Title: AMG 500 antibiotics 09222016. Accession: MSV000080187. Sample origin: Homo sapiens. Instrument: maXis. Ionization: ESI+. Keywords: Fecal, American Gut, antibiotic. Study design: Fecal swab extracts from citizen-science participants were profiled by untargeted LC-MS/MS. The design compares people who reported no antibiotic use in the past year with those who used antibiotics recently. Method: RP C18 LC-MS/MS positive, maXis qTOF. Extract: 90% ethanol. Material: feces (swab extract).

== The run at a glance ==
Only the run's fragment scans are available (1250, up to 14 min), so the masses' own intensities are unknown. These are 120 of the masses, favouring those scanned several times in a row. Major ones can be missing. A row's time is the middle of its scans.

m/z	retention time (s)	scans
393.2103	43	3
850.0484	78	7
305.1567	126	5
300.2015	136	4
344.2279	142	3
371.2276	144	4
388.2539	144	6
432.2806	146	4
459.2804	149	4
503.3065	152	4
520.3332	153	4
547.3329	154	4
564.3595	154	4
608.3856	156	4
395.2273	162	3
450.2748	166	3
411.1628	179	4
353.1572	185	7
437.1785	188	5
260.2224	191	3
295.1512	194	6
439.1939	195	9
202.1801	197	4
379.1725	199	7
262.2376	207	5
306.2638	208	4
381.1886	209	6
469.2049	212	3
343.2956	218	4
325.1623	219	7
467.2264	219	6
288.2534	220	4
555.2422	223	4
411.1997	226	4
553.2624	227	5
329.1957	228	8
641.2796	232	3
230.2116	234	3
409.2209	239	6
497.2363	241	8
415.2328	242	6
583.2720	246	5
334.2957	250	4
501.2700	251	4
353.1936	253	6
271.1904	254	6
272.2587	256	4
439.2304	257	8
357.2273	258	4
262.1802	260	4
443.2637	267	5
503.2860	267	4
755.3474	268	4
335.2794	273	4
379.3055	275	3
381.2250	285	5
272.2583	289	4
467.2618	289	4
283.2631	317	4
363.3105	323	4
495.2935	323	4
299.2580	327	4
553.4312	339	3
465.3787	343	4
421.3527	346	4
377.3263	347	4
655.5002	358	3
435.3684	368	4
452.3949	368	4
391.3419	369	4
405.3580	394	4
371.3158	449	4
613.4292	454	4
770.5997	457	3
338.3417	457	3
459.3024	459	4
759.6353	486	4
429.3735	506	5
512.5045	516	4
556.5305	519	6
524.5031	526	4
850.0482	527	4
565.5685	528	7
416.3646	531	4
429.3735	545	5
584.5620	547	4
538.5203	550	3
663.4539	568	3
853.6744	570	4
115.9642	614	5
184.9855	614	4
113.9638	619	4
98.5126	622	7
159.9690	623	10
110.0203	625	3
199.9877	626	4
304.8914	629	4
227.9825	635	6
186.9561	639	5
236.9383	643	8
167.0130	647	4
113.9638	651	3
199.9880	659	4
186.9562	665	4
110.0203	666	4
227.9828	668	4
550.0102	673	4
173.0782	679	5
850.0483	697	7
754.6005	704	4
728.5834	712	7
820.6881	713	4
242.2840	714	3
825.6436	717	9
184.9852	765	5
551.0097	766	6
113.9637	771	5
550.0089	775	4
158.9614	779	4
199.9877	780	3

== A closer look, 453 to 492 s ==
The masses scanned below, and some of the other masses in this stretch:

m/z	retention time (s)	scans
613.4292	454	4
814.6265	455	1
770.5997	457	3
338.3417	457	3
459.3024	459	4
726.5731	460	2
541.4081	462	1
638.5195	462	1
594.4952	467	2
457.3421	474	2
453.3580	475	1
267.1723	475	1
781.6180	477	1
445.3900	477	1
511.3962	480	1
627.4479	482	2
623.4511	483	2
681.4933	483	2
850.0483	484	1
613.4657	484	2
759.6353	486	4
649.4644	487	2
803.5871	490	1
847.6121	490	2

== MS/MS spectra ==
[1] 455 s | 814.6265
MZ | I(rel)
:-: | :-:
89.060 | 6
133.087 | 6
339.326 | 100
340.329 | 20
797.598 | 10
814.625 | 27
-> Ion C42H88NO13+, likely [M+NH4]+ of C42H84O13; structure open.
Possible structures for C42H84O13 [M+NH4]+ (probability): CCCCCCCCCCCCCCCCCCCC(=O)OCCOCCOCCOCCOCCOCCOCCOCCOCCOCCOCCO (in silico), p=0.19 | not listed, p=0.81
Peaks: 797.598: C42H85O13+ (loss of NH3) | 339.326: C22H43O2+ | 133.087: C6H13O3+ | 89.060: C4H9O2+

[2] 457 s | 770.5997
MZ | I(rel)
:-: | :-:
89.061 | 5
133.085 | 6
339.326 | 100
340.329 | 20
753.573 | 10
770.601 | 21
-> Ion C40H84NO12+, likely [M+NH4]+ of C40H80O12; structure open.
Possible structures for C40H80O12 [M+NH4]+ (probability): CCCCCCCCCCCCCCCCCCCC(=O)OCCOCCOCCOCCOCCOCCOCCOCCOCCOCCO (in silico), p=0.14 | CCCCCCCCC=CCCCCCCCCOCCOCCOCCOCCOCCOCCOCCOCCOCCOCCOCCO (in silico), p=0.03 | not listed, p=0.83
Peaks: 770.601: C40H84NO12+ precursor | 753.573: C40H81O12+ (loss of NH3) | 339.326: C22H43O2+ | 133.085: C6H13O3+ | 89.061: C4H9O2+

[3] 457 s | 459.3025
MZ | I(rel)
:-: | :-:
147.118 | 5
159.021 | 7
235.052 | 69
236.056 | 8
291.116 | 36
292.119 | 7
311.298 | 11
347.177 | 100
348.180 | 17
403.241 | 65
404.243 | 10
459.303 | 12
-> Ion C28H44O3P+, likely [M+H]+ of C28H43O3P; structure open. Likely class: Benzene and substituted derivatives.
Possible structures for C28H43O3P [M+H]+ (probability): bis(2,4-ditert-butylphenyl) hydrogen phosphite, CC(C)(C)c1ccc(OP(O)Oc2ccc(C(C)(C)C)cc2C(C)(C)C)c(C(C)(C)C)c1, p=0.49 | bis(3,5-ditert-butylphenyl) hydrogen phosphite, CC(C)(C)c1cc(OP(O)Oc2cc(C(C)(C)C)cc(C(C)(C)C)c2)cc(C(C)(C)C)c1, p=0.03 | bis(3,4-ditert-butylphenyl) hydrogen phosphite, CC(C)(C)c1ccc(OP(O)Oc2ccc(C(C)(C)C)c(C(C)(C)C)c2)cc1C(C)(C)C, p=0.03 | not listed, p=0.45
Peaks: 459.303: C28H44O3P+ precursor | 403.241: C24H36O3P+ (loss of C4H8) | 347.177: C20H28O3P+ (loss of C8H16) | 291.116: C16H20O3P+ (loss of C12H24) | 235.052: C12H12O3P+ | 159.021: C6H8O3P+ | 147.118: C11H15+

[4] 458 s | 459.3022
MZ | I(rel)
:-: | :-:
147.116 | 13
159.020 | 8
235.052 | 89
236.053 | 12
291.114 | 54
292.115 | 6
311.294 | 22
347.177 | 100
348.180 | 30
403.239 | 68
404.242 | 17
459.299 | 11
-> Ion C28H44O3P+, likely [M+H]+ of C28H43O3P; structure open.
Possible structures for C28H43O3P [M+H]+ (probability): bis(2,4-ditert-butylphenyl) hydrogen phosphite, CC(C)(C)c1ccc(OP(O)Oc2ccc(C(C)(C)C)cc2C(C)(C)C)c(C(C)(C)C)c1, p=0.49 | bis(3,5-ditert-butylphenyl) hydrogen phosphite, CC(C)(C)c1cc(OP(O)Oc2cc(C(C)(C)C)cc(C(C)(C)C)c2)cc(C(C)(C)C)c1, p=0.03 | bis(3,4-ditert-butylphenyl) hydrogen phosphite, CC(C)(C)c1ccc(OP(O)Oc2ccc(C(C)(C)C)c(C(C)(C)C)c2)cc1C(C)(C)C, p=0.03 | not listed, p=0.45
Peaks: 459.299: C28H44O3P+ precursor | 403.239: C24H36O3P+ (loss of C4H8) | 347.177: C20H28O3P+ (loss of C8H16) | 291.114: C16H20O3P+ (loss of C12H24) | 235.052: C12H12O3P+ | 159.020: C6H8O3P+ | 147.116: C11H15+

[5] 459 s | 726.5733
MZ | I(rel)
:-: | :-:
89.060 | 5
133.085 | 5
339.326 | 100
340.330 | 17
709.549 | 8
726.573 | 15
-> Ion C38H80NO11+, likely [M+NH4]+ of C38H76O11; structure open.
Possible structures for C38H76O11 [M+NH4]+ (probability): CCCCCCCCC=CCCCCCCCCOCCOCCOCCOCCOCCOCCOCCOCCOCCOCCO, p=0.23 | CCCCCCCCCCCCCCCCCCCC(=O)OCCOCCOCCOCCOCCOCCOCCOCCOCCO (in silico), p=0.11 | not listed, p=0.66
Peaks: 726.573: C38H80NO11+ precursor | 709.549: C38H77O11+ (loss of NH3) | 339.326: C22H43O2+

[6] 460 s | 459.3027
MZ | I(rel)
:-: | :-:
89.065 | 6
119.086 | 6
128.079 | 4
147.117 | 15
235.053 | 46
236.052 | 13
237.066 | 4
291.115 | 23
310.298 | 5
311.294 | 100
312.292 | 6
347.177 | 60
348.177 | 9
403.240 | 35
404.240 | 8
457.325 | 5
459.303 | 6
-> Ion C28H44O3P+, likely [M+H]+ of C28H43O3P; structure open. This scan alone may not settle the call.
Possible structures for C28H43O3P [M+H]+ (probability): bis(2,4-ditert-butylphenyl) hydrogen phosphite, CC(C)(C)c1ccc(OP(O)Oc2ccc(C(C)(C)C)cc2C(C)(C)C)c(C(C)(C)C)c1, p=0.44 | bis(3,5-ditert-butylphenyl) hydrogen phosphite, CC(C)(C)c1cc(OP(O)Oc2cc(C(C)(C)C)cc(C(C)(C)C)c2)cc(C(C)(C)C)c1, p=0.03 | bis(3,4-ditert-butylphenyl) hydrogen phosphite, CC(C)(C)c1ccc(OP(O)Oc2ccc(C(C)(C)C)c(C(C)(C)C)c2)cc1C(C)(C)C, p=0.03 | not listed, p=0.50
Peaks: 459.303: C28H44O3P+ precursor | 403.240: C24H36O3P+ (loss of C4H8) | 347.177: C20H28O3P+ (loss of C8H16) | 291.115: C16H20O3P+ (loss of C12H24) | 237.066: C12H14O3P+ | 147.117: C11H15+ | 119.086: C9H11+

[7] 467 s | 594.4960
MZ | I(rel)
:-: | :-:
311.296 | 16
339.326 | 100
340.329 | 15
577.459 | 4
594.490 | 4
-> Ion C32H68NO8+, likely [M+NH4]+ of C32H64O8; structure open. Some main peaks are unassigned, so the spectrum may be mixed.

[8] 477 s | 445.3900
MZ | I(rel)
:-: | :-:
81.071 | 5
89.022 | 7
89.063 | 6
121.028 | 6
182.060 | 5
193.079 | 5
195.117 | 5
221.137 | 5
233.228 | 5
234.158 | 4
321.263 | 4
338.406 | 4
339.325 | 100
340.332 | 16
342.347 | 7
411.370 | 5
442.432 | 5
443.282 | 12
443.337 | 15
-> Tentative formulas, best first: C26H53O5+ 0.44.

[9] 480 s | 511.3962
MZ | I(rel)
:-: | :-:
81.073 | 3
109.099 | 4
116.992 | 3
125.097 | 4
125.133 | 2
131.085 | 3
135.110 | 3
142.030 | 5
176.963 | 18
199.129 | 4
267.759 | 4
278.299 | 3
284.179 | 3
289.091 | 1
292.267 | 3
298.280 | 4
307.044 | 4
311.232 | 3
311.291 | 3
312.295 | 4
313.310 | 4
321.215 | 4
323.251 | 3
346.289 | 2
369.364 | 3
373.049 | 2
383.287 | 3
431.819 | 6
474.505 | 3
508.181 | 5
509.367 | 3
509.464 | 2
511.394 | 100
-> By mass alone: 131.085 C10H11+, 125.133 C9H17+, 125.097 C8H13O+.

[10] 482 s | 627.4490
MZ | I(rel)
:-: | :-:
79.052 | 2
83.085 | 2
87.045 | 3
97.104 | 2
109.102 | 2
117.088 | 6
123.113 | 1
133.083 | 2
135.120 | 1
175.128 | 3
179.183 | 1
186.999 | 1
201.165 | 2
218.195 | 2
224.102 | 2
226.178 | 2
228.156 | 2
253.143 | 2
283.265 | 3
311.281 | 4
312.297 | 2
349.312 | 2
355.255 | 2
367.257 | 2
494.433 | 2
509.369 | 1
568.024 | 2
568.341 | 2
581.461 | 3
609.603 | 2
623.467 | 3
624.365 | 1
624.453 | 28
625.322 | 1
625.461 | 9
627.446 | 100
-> By mass alone: 87.045 C4H7O2+, 83.085 C6H11+.

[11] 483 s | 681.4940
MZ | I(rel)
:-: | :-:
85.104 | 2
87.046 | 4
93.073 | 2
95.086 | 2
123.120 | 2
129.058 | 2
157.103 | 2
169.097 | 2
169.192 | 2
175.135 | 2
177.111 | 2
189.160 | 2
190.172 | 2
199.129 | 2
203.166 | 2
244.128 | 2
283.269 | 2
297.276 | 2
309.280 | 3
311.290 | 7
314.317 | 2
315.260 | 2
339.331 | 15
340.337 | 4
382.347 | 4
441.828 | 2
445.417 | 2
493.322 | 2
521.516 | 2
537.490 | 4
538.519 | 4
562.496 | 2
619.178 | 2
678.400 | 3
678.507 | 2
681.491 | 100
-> By mass alone: 95.086 C7H11+.

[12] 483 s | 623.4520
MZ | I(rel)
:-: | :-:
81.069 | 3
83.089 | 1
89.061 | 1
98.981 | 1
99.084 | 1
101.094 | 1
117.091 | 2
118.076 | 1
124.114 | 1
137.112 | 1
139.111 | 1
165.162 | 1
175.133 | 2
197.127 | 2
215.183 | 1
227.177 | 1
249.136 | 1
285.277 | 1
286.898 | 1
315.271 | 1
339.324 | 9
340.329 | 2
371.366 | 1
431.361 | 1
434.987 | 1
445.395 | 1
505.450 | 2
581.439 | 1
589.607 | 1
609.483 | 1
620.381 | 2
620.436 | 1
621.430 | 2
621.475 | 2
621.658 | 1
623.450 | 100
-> Precursor loses C2H2O to 581.439. By mass alone: 81.069 C6H9+.

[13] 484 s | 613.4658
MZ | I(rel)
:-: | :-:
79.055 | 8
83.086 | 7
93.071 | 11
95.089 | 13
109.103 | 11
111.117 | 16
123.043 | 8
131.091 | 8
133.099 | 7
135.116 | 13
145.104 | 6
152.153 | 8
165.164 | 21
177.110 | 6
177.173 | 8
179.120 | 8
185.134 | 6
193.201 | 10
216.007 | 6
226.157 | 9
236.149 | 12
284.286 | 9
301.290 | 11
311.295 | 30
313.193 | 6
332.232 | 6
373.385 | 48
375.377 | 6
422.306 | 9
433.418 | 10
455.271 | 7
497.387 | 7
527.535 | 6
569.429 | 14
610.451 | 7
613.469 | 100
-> Tentative composition C35H65O8+.

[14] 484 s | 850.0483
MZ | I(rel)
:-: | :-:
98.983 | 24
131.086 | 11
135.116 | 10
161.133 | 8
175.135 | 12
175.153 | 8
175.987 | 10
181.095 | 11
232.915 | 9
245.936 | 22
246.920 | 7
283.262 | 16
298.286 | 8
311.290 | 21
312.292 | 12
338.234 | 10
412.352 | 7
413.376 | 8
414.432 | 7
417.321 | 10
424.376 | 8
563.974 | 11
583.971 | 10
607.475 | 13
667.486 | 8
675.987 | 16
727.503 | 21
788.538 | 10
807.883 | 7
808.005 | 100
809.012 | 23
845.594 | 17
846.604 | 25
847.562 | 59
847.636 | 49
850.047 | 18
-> Precursor loses C3H6 to 808.005. By mass alone: 161.133 C12H17+, 135.116 C10H15+, 131.086 C10H11+.

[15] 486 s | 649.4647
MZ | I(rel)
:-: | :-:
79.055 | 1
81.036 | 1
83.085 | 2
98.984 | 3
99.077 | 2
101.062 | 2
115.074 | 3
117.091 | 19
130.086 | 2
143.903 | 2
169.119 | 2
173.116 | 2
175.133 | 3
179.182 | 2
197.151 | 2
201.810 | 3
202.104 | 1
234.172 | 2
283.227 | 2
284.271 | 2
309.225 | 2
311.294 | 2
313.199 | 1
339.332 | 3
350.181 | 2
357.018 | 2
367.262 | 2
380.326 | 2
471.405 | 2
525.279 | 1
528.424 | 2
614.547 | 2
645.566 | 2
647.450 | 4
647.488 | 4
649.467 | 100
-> By mass alone: 83.085 C6H11+.

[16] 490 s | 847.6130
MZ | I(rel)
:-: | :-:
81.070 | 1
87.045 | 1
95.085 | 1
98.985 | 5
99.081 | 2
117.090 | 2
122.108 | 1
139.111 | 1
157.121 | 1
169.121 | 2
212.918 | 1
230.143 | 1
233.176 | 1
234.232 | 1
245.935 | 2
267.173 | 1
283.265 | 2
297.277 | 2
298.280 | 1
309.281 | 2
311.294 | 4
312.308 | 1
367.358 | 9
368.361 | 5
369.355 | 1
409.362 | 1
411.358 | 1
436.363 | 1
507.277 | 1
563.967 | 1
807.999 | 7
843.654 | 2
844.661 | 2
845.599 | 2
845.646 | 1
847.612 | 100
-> By mass alone: 95.085 C7H11+, 87.045 C4H7O2+, 81.070 C6H9+.

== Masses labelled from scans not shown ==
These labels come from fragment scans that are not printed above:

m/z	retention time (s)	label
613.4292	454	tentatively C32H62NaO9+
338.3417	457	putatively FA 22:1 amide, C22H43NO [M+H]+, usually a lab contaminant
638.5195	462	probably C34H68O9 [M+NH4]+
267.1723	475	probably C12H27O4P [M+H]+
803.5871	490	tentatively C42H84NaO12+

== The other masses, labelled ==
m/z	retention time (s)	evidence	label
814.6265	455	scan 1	probably C42H84O13 [M+NH4]+
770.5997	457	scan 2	probably C40H80O12 [M+NH4]+
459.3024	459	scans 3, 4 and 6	probably C28H43O3P [M+H]+
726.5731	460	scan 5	probably C38H76O11 [M+NH4]+
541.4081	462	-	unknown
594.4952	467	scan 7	probably C32H64O8 [M+NH4]+ (the spectrum may be mixed)
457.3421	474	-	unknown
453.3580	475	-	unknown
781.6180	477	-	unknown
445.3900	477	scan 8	unknown
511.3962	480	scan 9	unknown
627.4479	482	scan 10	unknown
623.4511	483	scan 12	unknown
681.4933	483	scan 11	unknown
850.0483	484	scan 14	unknown
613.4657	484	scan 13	tentatively C35H65O8+
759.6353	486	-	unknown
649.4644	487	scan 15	unknown
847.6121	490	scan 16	unknown